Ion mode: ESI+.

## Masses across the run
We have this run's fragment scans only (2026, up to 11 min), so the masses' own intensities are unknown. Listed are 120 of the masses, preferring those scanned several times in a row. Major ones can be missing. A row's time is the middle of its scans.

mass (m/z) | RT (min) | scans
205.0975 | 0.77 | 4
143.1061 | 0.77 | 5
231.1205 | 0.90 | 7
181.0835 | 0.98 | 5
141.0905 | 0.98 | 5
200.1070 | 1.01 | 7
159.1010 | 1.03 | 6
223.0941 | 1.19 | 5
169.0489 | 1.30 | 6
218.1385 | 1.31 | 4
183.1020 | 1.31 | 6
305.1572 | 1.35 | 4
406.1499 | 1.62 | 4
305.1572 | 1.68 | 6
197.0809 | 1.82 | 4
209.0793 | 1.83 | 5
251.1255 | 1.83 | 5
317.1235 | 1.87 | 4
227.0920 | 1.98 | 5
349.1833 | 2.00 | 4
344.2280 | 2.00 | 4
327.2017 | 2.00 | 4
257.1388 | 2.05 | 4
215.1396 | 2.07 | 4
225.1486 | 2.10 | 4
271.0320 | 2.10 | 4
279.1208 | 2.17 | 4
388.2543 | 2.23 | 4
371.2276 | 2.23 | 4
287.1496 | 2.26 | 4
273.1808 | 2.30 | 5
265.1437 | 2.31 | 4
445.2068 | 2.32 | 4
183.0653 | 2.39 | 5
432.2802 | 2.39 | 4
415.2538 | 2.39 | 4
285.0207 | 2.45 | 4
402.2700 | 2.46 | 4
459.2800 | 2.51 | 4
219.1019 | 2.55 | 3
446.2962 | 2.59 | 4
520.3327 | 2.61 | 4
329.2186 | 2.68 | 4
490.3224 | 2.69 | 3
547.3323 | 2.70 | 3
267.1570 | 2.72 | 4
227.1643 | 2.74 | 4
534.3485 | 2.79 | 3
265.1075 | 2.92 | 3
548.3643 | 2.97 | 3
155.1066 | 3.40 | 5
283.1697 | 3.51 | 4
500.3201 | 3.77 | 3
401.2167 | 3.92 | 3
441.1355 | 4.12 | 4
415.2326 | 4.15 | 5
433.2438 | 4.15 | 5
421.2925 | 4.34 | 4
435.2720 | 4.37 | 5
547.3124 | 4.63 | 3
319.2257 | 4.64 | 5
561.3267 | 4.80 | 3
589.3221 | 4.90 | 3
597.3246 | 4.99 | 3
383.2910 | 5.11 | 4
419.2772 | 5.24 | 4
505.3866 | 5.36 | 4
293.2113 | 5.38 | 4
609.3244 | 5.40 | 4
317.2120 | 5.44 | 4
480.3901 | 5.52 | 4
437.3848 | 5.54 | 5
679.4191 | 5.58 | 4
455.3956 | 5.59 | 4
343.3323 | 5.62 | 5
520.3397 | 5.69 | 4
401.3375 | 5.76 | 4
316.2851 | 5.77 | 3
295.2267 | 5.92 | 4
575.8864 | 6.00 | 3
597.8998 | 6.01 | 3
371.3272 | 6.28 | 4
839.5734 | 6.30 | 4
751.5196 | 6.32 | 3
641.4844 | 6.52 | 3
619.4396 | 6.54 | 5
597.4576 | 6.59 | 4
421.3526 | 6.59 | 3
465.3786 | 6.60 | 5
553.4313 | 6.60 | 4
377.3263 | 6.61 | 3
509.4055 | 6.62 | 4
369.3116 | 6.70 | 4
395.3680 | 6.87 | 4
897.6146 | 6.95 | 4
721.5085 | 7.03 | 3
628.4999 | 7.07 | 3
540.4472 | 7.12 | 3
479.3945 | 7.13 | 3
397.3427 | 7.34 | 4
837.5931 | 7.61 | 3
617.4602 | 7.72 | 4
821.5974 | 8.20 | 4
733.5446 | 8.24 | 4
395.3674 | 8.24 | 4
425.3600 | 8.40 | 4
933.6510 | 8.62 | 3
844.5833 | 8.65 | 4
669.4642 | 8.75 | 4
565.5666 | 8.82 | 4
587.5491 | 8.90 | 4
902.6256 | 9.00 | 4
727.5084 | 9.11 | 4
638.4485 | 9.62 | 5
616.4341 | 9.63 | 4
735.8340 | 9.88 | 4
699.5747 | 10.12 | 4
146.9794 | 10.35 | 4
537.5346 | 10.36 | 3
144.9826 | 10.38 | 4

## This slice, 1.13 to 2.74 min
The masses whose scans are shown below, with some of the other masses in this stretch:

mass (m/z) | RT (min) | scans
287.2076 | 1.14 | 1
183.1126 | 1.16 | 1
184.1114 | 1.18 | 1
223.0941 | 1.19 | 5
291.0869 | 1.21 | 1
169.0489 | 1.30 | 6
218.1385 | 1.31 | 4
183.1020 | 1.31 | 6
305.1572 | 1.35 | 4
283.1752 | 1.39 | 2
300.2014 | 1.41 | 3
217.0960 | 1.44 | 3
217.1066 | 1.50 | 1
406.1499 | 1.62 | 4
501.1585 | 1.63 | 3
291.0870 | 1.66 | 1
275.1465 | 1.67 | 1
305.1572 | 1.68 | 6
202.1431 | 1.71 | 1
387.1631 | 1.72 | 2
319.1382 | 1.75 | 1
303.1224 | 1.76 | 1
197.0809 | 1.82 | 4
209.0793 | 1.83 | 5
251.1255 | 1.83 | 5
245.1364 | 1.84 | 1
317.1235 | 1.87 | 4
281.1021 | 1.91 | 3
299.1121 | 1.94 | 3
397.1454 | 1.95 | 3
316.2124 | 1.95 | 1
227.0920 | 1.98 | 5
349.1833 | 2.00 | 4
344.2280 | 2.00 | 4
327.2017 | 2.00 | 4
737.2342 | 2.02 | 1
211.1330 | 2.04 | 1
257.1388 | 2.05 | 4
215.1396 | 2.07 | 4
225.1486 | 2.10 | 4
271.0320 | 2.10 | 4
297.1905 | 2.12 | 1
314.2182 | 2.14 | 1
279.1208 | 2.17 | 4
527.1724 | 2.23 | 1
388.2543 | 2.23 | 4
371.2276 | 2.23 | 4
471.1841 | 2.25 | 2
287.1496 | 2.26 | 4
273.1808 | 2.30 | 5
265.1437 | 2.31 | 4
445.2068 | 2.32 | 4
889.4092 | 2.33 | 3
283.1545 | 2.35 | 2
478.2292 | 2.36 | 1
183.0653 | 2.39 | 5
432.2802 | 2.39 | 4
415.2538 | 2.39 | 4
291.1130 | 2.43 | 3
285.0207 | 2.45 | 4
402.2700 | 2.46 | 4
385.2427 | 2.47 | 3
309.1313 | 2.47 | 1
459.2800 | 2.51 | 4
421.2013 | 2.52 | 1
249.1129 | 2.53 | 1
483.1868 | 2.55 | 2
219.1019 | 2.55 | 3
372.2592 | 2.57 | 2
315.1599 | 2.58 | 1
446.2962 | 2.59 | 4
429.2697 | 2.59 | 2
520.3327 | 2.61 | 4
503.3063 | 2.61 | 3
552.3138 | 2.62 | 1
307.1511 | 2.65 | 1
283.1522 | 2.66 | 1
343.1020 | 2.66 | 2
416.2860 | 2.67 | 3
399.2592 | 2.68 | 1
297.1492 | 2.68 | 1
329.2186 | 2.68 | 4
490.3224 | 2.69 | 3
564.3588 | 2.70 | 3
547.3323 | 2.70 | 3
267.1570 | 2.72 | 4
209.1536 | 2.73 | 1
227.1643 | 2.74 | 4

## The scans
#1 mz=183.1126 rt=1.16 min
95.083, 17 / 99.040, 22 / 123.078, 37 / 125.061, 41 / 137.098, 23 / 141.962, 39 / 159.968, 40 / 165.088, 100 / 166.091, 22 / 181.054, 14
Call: Ion formula probably C9H15N2O2+. This scan alone may not settle the call.

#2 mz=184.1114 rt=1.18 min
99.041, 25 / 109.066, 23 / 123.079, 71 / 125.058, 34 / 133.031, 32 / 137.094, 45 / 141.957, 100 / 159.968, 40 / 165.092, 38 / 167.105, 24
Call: No confident formula. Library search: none.

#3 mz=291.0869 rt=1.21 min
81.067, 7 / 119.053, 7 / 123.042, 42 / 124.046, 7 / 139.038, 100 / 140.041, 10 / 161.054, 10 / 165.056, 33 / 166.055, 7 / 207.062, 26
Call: Tentatively epicatechin, Oc1cc(O)c2c(c1)OC(c1ccc(O)c(O)c1)C(O)C2 or a related isomer (C15H14O6, [M+H]+).

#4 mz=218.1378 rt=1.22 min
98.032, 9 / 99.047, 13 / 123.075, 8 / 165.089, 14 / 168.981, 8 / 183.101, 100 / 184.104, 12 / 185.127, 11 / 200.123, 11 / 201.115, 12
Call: Ion formula probably C10H20NO4+. This scan alone may not settle the call. (p = 0.70).
Assigned peaks:
- 183.101 = C10H15O3+ (loss of H2O + NH3)
Chance of each structure for C10H16O4 [M+NH4]+:
- 6,9-dioxo-decanoic acid, CC(=O)CCC(=O)CCCCC(=O)O: 20%
- 2-[1-(carboxymethyl)cyclohexyl]acetic acid, O=C(O)CC1(CC(=O)O)CCCCC1: 3%
- something else: 77%

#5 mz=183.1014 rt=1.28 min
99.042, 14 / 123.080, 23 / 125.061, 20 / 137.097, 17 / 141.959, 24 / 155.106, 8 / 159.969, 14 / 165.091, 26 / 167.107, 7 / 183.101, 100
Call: Ion formula probably C10H15O3+.

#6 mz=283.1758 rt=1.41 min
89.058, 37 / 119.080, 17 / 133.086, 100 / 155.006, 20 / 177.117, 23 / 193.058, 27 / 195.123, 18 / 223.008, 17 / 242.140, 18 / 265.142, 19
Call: Ion formula probably C12H27O7+. This scan alone may not settle the call.

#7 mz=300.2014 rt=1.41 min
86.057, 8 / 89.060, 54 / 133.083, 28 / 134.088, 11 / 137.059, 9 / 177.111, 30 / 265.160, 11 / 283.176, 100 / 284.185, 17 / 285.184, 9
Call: Ion formula probably C12H30NO7+.

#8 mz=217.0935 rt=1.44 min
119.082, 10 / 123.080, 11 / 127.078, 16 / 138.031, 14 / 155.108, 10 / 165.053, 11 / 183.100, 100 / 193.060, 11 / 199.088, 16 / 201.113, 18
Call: By mass alone: 123.080 C8H11O+. No confident formula. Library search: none.

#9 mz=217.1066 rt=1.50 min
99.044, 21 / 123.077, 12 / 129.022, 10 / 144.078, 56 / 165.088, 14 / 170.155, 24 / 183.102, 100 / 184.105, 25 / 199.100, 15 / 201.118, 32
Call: Ion formula probably C10H17O5+. This ion alone may not settle the call.

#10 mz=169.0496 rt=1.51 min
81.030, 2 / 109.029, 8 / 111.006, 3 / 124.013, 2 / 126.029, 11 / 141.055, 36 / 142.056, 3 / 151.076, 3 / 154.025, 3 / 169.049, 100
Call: Likely formula C8H8O4 ([M+H]+, ion C8H9O4+). This scan alone may not settle the call. (p = 0.91).
Assigned peaks:
- 109.029 = C6H5O2+ (loss of C2H4O2)
- 141.055 = C7H9O3+ (loss of CO)
- 169.049 = precursor
Chance of each structure for C8H8O4 [M+H]+:
- 2,6-Dimethoxyquinone, COC1=CC(=O)C=C(OC)C1=O: 16%
- 2,5-Dimethoxy-1,4-benzoquinone, COC1=CC(=O)C(OC)=CC1=O: 12%
- 4,5-dimethoxycyclohexa-3,5-diene-1,2-dione, COC1=CC(=O)C(=O)C=C1OC: 5%
- 3,5-dimethoxycyclohexa-3,5-diene-1,2-dione, COC1=CC(=O)C(=O)C(OC)=C1: 3%
- something else: 64%

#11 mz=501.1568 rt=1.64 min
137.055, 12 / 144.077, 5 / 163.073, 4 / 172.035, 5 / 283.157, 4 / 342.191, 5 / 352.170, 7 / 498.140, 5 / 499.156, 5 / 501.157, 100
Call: Ion formula probably C20H30NaO13+. This scan alone may not settle the call.

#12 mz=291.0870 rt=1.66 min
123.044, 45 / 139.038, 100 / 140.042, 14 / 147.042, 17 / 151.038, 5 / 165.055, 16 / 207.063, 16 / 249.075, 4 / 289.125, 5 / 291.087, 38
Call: Composition C15H15O6+; not identified further. This scan alone may not settle the call.

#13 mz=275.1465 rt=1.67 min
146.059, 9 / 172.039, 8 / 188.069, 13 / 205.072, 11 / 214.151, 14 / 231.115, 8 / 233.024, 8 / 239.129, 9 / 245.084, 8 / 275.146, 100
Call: Ion formula probably C11H24NaO6+. This ion alone may not settle the call.

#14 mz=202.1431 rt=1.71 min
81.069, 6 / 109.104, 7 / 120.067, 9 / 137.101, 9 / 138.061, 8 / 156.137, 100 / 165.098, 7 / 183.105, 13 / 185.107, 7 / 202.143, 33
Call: Likely formula C10H19NO3 ([M+H]+, ion C10H20NO3+). This scan alone may not settle the call. (p = 0.78).
Assigned peaks:
- 156.137 = C9H18NO+ (loss of CH2O2)
- 202.143 = precursor

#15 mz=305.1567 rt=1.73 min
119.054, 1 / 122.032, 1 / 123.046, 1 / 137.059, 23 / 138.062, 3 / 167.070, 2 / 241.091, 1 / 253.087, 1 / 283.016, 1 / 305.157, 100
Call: Tentatively Hexaethylene glycol, OCCOCCOCCOCCOCCOCCO (C12H26O7, [M+Na]+). This ion alone may not settle the call. (p = 0.54).
Assigned peaks:
- 137.059 = C8H9O2+
- 167.070 = C9H11O3+
- 305.157 = precursor

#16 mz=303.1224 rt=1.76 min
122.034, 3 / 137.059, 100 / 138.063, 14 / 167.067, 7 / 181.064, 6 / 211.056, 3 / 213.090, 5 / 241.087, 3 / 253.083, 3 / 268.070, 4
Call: Ion formula probably C17H19O5+. This scan alone may not settle the call. (p = 0.73).
Assigned peaks:
- 137.059 = C8H9O2+
- 181.064 = C13H9O+
- 213.090 = C14H13O2+ (loss of C3H6O3)

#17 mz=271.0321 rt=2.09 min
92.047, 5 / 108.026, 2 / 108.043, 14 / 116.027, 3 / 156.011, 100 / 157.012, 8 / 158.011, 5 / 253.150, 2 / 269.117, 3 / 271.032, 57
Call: Level 2: sulfamethizole | C9H10N4O2S2 | [M+H]+ | Cc1nnc(NS(=O)(=O)c2ccc(N)cc2)s1.
Assigned peaks:
- 108.043 = C4H4N4+•
- 116.027 = C3H6N3S+
- 156.011 = C6H6NO2S+ (piece *S(=O)(=O)c1ccc(N)cc1)
- 271.032 = precursor

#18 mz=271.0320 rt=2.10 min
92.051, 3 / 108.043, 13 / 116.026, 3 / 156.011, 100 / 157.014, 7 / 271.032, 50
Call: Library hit: sulfamethizole; C9H10N4O2S2; [M+H]+; Cc1nnc(NS(=O)(=O)c2ccc(N)cc2)s1.
Assigned peaks:
- 108.043 = C4H4N4+•
- 156.011 = C6H6NO2S+ (piece *S(=O)(=O)c1ccc(N)cc1)
- 271.032 = precursor

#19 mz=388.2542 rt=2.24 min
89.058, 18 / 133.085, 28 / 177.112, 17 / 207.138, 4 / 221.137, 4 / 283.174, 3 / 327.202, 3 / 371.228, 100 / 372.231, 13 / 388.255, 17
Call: Octaethylene glycol, OCCOCCOCCOCCOCCOCCOCCOCCO; C16H34O9, [M+NH4]+. No standard was run. (p = 0.90). Likely class: Organooxygen compounds.
Assigned peaks:
- 133.085 = C6H13O3+ (piece *CCOCCOCCO)
- 371.228 = C16H35O9+ (loss of NH3)
- 388.255 = precursor
Chance of each structure for C16H34O9 [M+NH4]+:
- Octaethylene glycol, OCCOCCOCCOCCOCCOCCOCCOCCO: 90%
- something else: 10%

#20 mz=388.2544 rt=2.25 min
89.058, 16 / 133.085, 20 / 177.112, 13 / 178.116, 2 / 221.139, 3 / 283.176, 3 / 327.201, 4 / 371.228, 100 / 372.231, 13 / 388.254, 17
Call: Octaethylene glycol, OCCOCCOCCOCCOCCOCCOCCOCCO; C16H34O9, [M+NH4]+. No standard was run. (p = 0.90). Likely class: Organooxygen compounds.
Assigned peaks:
- 133.085 = C6H13O3+ (piece *CCOCCOCCO)
- 371.228 = C16H35O9+ (loss of NH3)
- 388.254 = precursor
Chance of each structure for C16H34O9 [M+NH4]+:
- Octaethylene glycol, OCCOCCOCCOCCOCCOCCOCCOCCO: 90%
- something else: 10%

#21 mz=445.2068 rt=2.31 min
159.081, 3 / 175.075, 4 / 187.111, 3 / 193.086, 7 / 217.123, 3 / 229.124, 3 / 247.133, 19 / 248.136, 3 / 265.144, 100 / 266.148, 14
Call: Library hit: CC(C=CC1(O)C2(C)COC1(C)CC(OC1OC(CO)C(O)C(O)C1O)C2)=CC(=O)O; C21H32O10; [M+H]+. A positional isomer or stereoisomer could give the same spectrum.
Assigned peaks:
- 187.111 = C13H15O+
- 193.086 = C11H13O3+
- 217.123 = C14H17O2+
- 247.133 = C15H19O3+
- 265.144 = C15H21O4+

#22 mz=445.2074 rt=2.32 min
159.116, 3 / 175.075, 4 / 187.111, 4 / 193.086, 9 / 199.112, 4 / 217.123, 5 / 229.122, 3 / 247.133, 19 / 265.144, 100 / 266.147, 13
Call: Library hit: CC(C=CC1(O)C2(C)COC1(C)CC(OC1OC(CO)C(O)C(O)C1O)C2)=CC(=O)O; C21H32O10; [M+H]+. Regioisomers cannot be ruled out by MS2.
Assigned peaks:
- 187.111 = C13H15O+
- 193.086 = C11H13O3+
- 199.112 = C14H15O+
- 217.123 = C14H17O2+
- 229.122 = C15H17O2+
- 247.133 = C15H19O3+
- 265.144 = C15H21O4+

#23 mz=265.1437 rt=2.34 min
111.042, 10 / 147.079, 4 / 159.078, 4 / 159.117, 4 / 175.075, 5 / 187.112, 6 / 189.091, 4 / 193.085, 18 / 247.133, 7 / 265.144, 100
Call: Composition C15H21O4+; not identified further. (p = 1.00).
Assigned peaks:
- 159.117 = C12H15+
- 175.075 = C11H11O2+ (loss of C4H10O2)
- 187.112 = C13H15O+ (loss of C2H6O3)
- 189.091 = C12H13O2+ (loss of C3H8O2)
- 193.085 = C11H13O3+ (loss of C4H8O)
- 247.133 = C15H19O3+ (loss of H2O)
- 265.144 = precursor

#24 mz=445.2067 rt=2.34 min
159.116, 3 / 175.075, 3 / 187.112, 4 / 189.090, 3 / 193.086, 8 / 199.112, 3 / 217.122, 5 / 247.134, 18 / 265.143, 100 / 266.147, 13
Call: C21H32O10, [M+H]+, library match (level 2). SMILES CC(C=CC1(O)C2(C)COC1(C)CC(OC1OC(CO)C(O)C(O)C1O)C2)=CC(=O)O Regioisomers cannot be ruled out by MS2.
Assigned peaks:
- 159.116 = C12H15+
- 175.075 = C11H11O2+
- 189.090 = C12H13O2+
- 193.086 = C11H13O3+
- 199.112 = C14H15O+
- 217.122 = C14H17O2+
- 265.143 = C15H21O4+

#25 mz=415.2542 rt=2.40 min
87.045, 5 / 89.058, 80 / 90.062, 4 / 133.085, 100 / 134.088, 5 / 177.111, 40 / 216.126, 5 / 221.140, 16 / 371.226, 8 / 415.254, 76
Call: Nonaethylene glycol, C18H38O10, [M+H]+, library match (level 2). SMILES OCCOCCOCCOCCOCCOCCOCCOCCOCCO.
Assigned peaks:
- 87.045 = C4H7O2+
- 133.085 = C6H13O3+ (piece *CCOCCOCCO)
- 371.226 = C16H35O9+ (loss of C2H4O)
- 415.254 = precursor

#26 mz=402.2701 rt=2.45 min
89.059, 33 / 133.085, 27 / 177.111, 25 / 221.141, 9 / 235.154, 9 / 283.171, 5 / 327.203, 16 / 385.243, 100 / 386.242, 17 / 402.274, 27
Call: Likely formula C17H36O9 ([M+NH4]+, ion C17H40NO9+). (p = 0.95).
Assigned peaks:
- 89.059 = C4H9O2+
- 133.085 = C6H13O3+
- 385.243 = C17H37O9+ (loss of NH3)
- 402.274 = precursor
Chance of each structure for C17H36O9 [M+NH4]+:
- CC(O)COCCOCCOCCOCCOCCOCCOCCO: 15%
- COCCOCCOCCOCCOCCOCCOCCOCCO: 10%
- OCCCOCCOCCOCCOCCOCCOCCOCCO (in silico): 9%
- something else: 66%

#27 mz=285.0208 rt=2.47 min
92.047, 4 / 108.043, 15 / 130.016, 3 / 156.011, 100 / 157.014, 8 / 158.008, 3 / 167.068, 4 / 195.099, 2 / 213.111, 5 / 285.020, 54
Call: Neutral formula C10H9ClN4O2S ([M+H]+); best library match Sulfachloropyridazine, SMILES Nc1ccc(S(=O)(=O)Nc2ccc(Cl)nn2)cc1. Ambiguous: Sulfaclozine (Nc1ccc(S(=O)(=O)Nc2cncc(Cl)n2)cc1) fits too.
Assigned peaks:
- 108.043 = C4H4N4+•
- 130.016 = C4H5ClN3+
- 156.011 = C6H6NO2S+
- 285.020 = precursor

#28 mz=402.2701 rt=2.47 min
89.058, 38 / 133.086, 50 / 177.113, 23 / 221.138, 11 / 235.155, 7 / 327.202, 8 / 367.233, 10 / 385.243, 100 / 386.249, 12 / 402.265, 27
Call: Composition C17H40NO9+; not identified further. This ion alone may not settle the call. (p = 0.94).
Assigned peaks:
- 133.086 = C6H13O3+
- 221.138 = C10H21O5+
- 327.202 = C14H31O8+ (loss of C3H9NO)
- 367.233 = C17H35O8+ (loss of H2O + NH3)
- 385.243 = C17H37O9+ (loss of NH3)
- 402.265 = precursor

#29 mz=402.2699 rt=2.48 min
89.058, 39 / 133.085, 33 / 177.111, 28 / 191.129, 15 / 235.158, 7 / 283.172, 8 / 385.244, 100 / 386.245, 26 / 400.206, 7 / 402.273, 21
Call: Composition C17H40NO9+; not identified further. This ion alone may not settle the call. (p = 0.93).
Assigned peaks:
- 133.085 = C6H13O3+
- 385.244 = C17H37O9+ (loss of NH3)
- 402.273 = precursor

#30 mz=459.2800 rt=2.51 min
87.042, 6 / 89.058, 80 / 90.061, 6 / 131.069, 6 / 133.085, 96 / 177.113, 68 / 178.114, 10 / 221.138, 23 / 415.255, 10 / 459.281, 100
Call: [M+H]+ of decaethylene glycol (C20H42O11); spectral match. OCCOCCOCCOCCOCCOCCOCCOCCOCCOCCO.
Assigned peaks:
- 133.085 = C6H13O3+ (piece *CCOCCOCCO)
- 221.138 = C10H21O5+ (piece *CCOCCOCCOCCOCCO)
- 459.281 = precursor

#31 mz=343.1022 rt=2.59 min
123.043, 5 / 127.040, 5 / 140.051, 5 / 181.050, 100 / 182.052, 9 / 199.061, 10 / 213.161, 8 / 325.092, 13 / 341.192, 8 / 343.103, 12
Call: Composition C15H19O9+; not identified further. (p = 0.95).
Assigned peaks:
- 123.043 = C7H7O2+
- 181.050 = C9H9O4+
- 199.061 = C9H11O5+
- 325.092 = C15H17O8+ (loss of H2O)
- 343.103 = precursor

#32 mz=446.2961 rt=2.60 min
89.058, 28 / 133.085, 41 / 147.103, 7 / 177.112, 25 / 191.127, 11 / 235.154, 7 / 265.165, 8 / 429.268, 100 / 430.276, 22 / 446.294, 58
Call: Likely formula C19H40O10 ([M+NH4]+, ion C19H44NO10+). (p = 0.96). Likely class: Organooxygen compounds.
Assigned peaks:
- 133.085 = C6H13O3+
- 191.127 = C9H19O4+
- 235.154 = C11H23O5+
- 429.268 = C19H41O10+ (loss of NH3)
- 446.294 = precursor
Chance of each structure for C19H40O10 [M+NH4]+:
- CC(O)COCCOCCOCCOCCOCCOCCOCCOCCO: 24%
- nonaethylene glycol monomethyl ether, COCCOCCOCCOCCOCCOCCOCCOCCOCCO: 9%
- OCCCOCCOCCOCCOCCOCCOCCOCCOCCO (in silico): 5%
- something else: 62%

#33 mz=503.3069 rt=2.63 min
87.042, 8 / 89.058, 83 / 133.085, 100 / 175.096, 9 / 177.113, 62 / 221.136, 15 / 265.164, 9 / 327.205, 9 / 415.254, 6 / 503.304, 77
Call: Composition C22H47O12+; not identified further. This scan alone may not settle the call.

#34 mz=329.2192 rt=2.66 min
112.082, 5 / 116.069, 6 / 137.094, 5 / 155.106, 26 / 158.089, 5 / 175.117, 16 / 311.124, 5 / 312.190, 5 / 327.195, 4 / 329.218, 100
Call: Composition C15H29N4O4+; not identified further. (p = 0.95). Likely class: Carboxylic acids and derivatives. This scan alone may not settle the call.
Assigned peaks:
- 137.094 = C7H11N3+•
- 155.106 = C9H15O2+
- 329.218 = precursor

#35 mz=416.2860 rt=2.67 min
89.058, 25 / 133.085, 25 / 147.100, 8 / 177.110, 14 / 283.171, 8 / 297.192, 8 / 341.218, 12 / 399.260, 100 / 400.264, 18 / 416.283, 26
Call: Ion formula probably C18H42NO9+. This ion alone may not settle the call.

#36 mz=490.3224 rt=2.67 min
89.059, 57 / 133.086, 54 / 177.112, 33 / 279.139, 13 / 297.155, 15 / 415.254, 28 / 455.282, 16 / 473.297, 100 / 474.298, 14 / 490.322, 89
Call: Likely formula C21H44O11 ([M+NH4]+, ion C21H48NO11+). This scan alone may not settle the call. (p = 0.91).
Assigned peaks:
- 89.059 = C4H9O2+
- 133.086 = C6H13O3+
- 415.254 = C18H39O10+ (loss of C3H9NO)
- 473.297 = C21H45O11+ (loss of NH3)
- 490.322 = precursor
Chance of each structure for C21H44O11 [M+NH4]+:
- COCCOCCOCCOCCOCCOCCOCCOCCOCCOCCO: 18%
- CC(O)COCCOCCOCCOCCOCCOCCOCCOCCOCCO: 15%
- OCCCOCCOCCOCCOCCOCCOCCOCCOCCOCCO (in silico): 5%
- something else: 62%

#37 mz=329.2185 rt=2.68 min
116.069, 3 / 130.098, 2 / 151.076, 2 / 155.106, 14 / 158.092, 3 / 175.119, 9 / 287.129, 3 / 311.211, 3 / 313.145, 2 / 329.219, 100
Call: Ion formula probably C15H29N4O4+. This scan alone may not settle the call. (p = 0.88).
Assigned peaks:
- 130.098 = C5H12N3O+
- 155.106 = C9H15O2+
- 158.092 = C6H12N3O2+
- 175.119 = C6H15N4O2+
- 329.219 = precursor

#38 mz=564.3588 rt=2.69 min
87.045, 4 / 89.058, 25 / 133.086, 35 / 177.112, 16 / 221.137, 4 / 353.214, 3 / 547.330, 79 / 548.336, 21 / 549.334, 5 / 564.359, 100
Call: dodecaethylene glycol, OCCOCCOCCOCCOCCOCCOCCOCCOCCOCCOCCOCCO; C24H50O13, [M+NH4]+. No standard was run. (p = 0.96).
Assigned peaks:
- 87.045 = C4H7O2+
- 133.086 = C6H13O3+ (piece *CCOCCOCCO)
- 547.330 = C24H51O13+ (loss of NH3)
- 564.359 = precursor
Chance of each structure for C24H50O13 [M+NH4]+:
- dodecaethylene glycol, OCCOCCOCCOCCOCCOCCOCCOCCOCCOCCOCCOCCO: 96%
- something else: 4%

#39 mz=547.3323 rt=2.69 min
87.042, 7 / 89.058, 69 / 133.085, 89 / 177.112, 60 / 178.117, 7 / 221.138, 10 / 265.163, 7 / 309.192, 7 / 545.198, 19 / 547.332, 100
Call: Appears at about the same time as scan 38, and together they fit one molecule, C24H50O13, as [M+NH4]+ there and [M+H]+ here. [M+H]+ of C24H50O13, probably dodecaethylene glycol, OCCOCCOCCOCCOCCOCCOCCOCCOCCOCCOCCOCCO. (p = 0.70). Likely class: Organooxygen compounds.
Assigned peaks:
- 133.085 = C6H13O3+ (piece *CCOCCOCCO)
- 221.138 = C10H21O5+ (piece *CCOCCOCCOCCOCCO)
- 547.332 = precursor
Chance of each structure for C24H50O13 [M+H]+:
- dodecaethylene glycol, OCCOCCOCCOCCOCCOCCOCCOCCOCCOCCOCCOCCO: 70%
- something else: 30%

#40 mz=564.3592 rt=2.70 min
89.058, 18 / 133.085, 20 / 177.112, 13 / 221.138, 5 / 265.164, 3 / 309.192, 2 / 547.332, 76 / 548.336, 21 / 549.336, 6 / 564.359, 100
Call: [M+NH4]+ of C24H50O13, probably dodecaethylene glycol, OCCOCCOCCOCCOCCOCCOCCOCCOCCOCCOCCOCCO. This scan alone may not settle the call. (p = 0.78).
Assigned peaks:
- 133.085 = C6H13O3+ (piece *CCOCCOCCO)
- 221.138 = C10H21O5+ (piece *CCOCCOCCOCCOCCO)
- 265.164 = C12H25O6+ (piece *CCOCCOCCOCCOCCOCCO)
- 547.332 = C24H51O13+ (loss of NH3)
- 564.359 = precursor
Chance of each structure for C24H50O13 [M+NH4]+:
- dodecaethylene glycol, OCCOCCOCCOCCOCCOCCOCCOCCOCCOCCOCCOCCO: 78%
- COC(COCCOCCOCCOCCOCCOCCOCCOCCOCCOCCO)OC: 4%
- something else: 18%

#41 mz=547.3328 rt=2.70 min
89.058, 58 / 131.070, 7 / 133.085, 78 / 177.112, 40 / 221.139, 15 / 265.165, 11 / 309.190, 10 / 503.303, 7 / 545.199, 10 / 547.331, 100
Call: Comes out with scan 38, and the two masses fit one molecule, C24H50O13, as [M+NH4]+ there and [M+H]+ here. Tentatively dodecaethylene glycol, OCCOCCOCCOCCOCCOCCOCCOCCOCCOCCOCCOCCO (C24H50O13, [M+H]+). This scan alone may not settle the call. (p = 0.63).
Assigned peaks:
- 131.070 = C6H11O3+
- 133.085 = C6H13O3+
- 265.165 = C12H25O6+
- 309.190 = C14H29O7+
- 547.331 = precursor
Chance of each structure for C24H50O13 [M+H]+:
- dodecaethylene glycol, OCCOCCOCCOCCOCCOCCOCCOCCOCCOCCOCCOCCO: 63%
- something else: 37%

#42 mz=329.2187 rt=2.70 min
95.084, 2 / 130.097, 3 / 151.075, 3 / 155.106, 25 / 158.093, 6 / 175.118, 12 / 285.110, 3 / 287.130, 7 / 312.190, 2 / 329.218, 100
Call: Likely formula C15H28N4O4 ([M+H]+, ion C15H29N4O4+). (p = 0.95).
Assigned peaks:
- 130.097 = C5H12N3O+
- 151.075 = C9H11O2+
- 155.106 = C9H15O2+
- 158.093 = C6H12N3O2+
- 175.118 = C6H15N4O2+
- 312.190 = C15H26N3O4+ (loss of NH3)
- 329.218 = precursor

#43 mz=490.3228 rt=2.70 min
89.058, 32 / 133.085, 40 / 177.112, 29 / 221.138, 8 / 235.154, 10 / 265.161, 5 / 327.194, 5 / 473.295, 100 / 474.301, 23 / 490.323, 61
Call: Likely formula C21H44O11 ([M+NH4]+, ion C21H48NO11+). (p = 0.96).
Assigned peaks:
- 133.085 = C6H13O3+
- 221.138 = C10H21O5+
- 235.154 = C11H23O5+
- 473.295 = C21H45O11+ (loss of NH3)
- 490.323 = precursor
Chance of each structure for C21H44O11 [M+NH4]+:
- COCCOCCOCCOCCOCCOCCOCCOCCOCCOCCO: 20%
- CC(O)COCCOCCOCCOCCOCCOCCOCCOCCOCCO: 16%
- OCCCOCCOCCOCCOCCOCCOCCOCCOCCOCCO (in silico): 6%
- something else: 58%

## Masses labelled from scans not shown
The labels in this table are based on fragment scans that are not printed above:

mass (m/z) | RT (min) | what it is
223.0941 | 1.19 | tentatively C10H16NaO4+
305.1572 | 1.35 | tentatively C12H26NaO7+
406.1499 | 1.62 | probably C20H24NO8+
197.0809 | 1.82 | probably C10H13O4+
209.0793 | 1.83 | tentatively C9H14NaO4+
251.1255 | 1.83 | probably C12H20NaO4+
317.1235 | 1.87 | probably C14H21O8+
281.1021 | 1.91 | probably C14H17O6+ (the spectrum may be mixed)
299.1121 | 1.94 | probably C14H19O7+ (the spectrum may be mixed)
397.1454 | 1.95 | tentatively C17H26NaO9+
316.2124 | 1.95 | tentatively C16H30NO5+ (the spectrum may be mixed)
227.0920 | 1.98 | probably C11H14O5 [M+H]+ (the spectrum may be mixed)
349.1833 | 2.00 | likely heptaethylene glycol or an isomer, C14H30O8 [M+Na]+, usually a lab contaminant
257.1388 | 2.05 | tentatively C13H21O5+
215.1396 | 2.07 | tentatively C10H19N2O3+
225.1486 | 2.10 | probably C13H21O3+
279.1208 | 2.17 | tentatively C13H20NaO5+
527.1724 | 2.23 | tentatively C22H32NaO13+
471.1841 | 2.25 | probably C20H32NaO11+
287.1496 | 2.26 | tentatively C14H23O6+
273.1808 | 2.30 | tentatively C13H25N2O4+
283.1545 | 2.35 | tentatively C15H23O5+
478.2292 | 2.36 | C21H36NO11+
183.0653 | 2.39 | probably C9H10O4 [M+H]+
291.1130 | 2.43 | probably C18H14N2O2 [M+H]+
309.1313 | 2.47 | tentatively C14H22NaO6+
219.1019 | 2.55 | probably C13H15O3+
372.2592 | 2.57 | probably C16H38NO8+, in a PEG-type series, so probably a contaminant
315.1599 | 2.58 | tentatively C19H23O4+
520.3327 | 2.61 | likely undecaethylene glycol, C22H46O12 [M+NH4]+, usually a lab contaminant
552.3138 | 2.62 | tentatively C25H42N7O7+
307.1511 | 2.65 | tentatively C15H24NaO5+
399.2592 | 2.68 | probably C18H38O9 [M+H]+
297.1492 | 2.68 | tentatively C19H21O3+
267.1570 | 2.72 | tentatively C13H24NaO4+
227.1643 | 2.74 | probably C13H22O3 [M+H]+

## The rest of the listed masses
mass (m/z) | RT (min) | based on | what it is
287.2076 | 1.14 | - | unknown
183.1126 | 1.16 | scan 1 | tentatively C9H15N2O2+
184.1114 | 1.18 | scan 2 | unknown
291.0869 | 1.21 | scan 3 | tentatively epicatechin or an isomer, C15H14O6 [M+H]+
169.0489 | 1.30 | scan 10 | probably C8H8O4 [M+H]+
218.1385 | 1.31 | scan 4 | tentatively C10H20NO4+
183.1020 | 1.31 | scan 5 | tentatively C10H15O3+
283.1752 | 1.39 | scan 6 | tentatively C12H27O7+
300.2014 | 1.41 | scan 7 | tentatively C12H30NO7+
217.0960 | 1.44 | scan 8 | unknown
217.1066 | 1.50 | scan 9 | tentatively C10H17O5+
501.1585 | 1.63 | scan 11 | tentatively C20H30NaO13+
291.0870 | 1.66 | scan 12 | probably C15H15O6+
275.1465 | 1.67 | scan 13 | tentatively C11H24NaO6+
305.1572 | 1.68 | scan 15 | tentatively Hexaethylene glycol, C12H26O7 [M+Na]+, usually a lab contaminant
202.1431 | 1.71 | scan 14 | probably C10H19NO3 [M+H]+
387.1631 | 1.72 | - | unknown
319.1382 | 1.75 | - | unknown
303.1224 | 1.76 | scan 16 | tentatively C17H19O5+
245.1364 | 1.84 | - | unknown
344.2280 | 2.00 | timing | probably [M+NH4]+ of the molecule that gives 349.1833 (likely heptaethylene glycol or an isomer), usually a lab contaminant
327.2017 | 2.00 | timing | probably [M+H]+ of the molecule that gives 349.1833 (likely heptaethylene glycol or an isomer), usually a lab contaminant
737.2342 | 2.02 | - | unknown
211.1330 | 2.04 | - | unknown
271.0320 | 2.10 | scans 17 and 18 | putatively sulfamethizole, C9H10N4O2S2 [M+H]+, often an added standard
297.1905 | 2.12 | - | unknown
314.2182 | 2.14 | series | likely a PEG-type polymer or detergent, one of a series 44.026 Da apart in neutral mass
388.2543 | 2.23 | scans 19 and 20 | Octaethylene glycol, C16H34O9 [M+NH4]+, usually a lab contaminant
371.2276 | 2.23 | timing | probably [M+H]+ of the molecule that gives 388.2543 (Octaethylene glycol), usually a lab contaminant
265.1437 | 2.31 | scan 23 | C15H21O4+
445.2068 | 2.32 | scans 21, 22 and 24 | putatively CC(C=CC1(O)C2(C)COC1(C)CC(OC1OC(CO)C(O)C(O)C1O)C2)=CC(=O)O or an isomer, C21H32O10 [M+H]+
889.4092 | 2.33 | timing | probably [2M+H]+ of the molecule that gives 445.2068 (C21H32O10)
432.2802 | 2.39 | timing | probably [M+NH4]+ of the molecule that gives 415.2538 (putatively Nonaethylene glycol), usually a lab contaminant
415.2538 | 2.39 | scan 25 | putatively Nonaethylene glycol, C18H38O10 [M+H]+, usually a lab contaminant
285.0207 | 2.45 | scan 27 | putatively Sulfachloropyridazine or an isomer, C10H9ClN4O2S [M+H]+, often an added standard
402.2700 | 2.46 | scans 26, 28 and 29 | probably C17H36O9 [M+NH4]+, in a PEG-type series, so probably a contaminant
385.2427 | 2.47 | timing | probably [M+H]+ of the molecule that gives 402.2700 (C17H36O9), in a PEG-type series, so probably a contaminant
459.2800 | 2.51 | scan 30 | putatively decaethylene glycol, C20H42O11 [M+H]+, usually a lab contaminant
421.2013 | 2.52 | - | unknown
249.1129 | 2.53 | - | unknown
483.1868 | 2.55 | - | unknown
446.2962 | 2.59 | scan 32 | probably C19H40O10 [M+NH4]+, in a PEG-type series, so probably a contaminant
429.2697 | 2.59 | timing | probably [M+H]+ of the molecule that gives 446.2962 (C19H40O10), in a PEG-type series, so probably a contaminant
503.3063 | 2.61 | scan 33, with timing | probably [M+H]+ of the molecule that gives 520.3327 (likely undecaethylene glycol), usually a lab contaminant
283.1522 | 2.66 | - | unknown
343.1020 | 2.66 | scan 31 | C15H19O9+
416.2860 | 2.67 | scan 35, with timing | probably [M+NH4]+ of the molecule that gives 399.2592 (C18H38O9)
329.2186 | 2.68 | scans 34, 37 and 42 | probably C15H28N4O4 [M+H]+
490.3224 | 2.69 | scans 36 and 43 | probably C21H44O11 [M+NH4]+, in a PEG-type series, so probably a contaminant
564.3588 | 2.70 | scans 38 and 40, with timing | probably [M+NH4]+ of the molecule that gives 547.3323 (likely dodecaethylene glycol), usually a lab contaminant
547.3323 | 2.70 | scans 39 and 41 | likely dodecaethylene glycol, C24H50O13 [M+H]+, usually a lab contaminant
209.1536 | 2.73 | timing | probably [M+H-H2O]+ of the molecule that gives 227.1643 (C13H22O3)

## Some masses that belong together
- At 2.00 min, 3 masses probably come from one molecule, likely heptaethylene glycol or an isomer (C14H30O8), usually a lab contaminant: 349.1833 [M+Na]+, 327.2017 [M+H]+ and 344.2280 [M+NH4]+.
- At 2.23 min, 2 masses probably come from one molecule, Octaethylene glycol (C16H34O9), usually a lab contaminant: 388.2543 [M+NH4]+ and 371.2276 [M+H]+.
- At 2.32 min, 2 masses probably come from one molecule, putatively CC(C=CC1(O)C2(C)COC1(C)CC(OC1OC(CO)C(O)C(O)C1O)C2)=CC(=O)O or an isomer (C21H32O10): 445.2068 [M+H]+ and 889.4092 [2M+H]+.
- At 2.39 min, 2 masses probably come from one molecule, putatively Nonaethylene glycol (C18H38O10), usually a lab contaminant: 415.2538 [M+H]+ and 432.2802 [M+NH4]+.
- At 2.46 min, 2 masses probably come from one molecule, C17H36O9, in a PEG-type series, so probably a contaminant: 402.2700 [M+NH4]+ and 385.2427 [M+H]+.
- At 2.59 min, 2 masses probably come from one molecule, C19H40O10, in a PEG-type series, so probably a contaminant: 446.2962 [M+NH4]+ and 429.2697 [M+H]+.
- At 2.61 min, 2 masses probably come from one molecule, likely undecaethylene glycol (C22H46O12), usually a lab contaminant: 520.3327 [M+NH4]+ and 503.3063 [M+H]+.
- At 2.68 min, 2 masses probably come from one molecule, C18H38O9: 399.2592 [M+H]+ and 416.2860 [M+NH4]+.
- At 2.70 min, 2 masses probably come from one molecule, likely dodecaethylene glycol (C24H50O13), usually a lab contaminant: 547.3323 [M+H]+ and 564.3588 [M+NH4]+.
- At 2.74 min, 2 masses probably come from one molecule, C13H22O3: 227.1643 [M+H]+ and 209.1536 [M+H-H2O]+.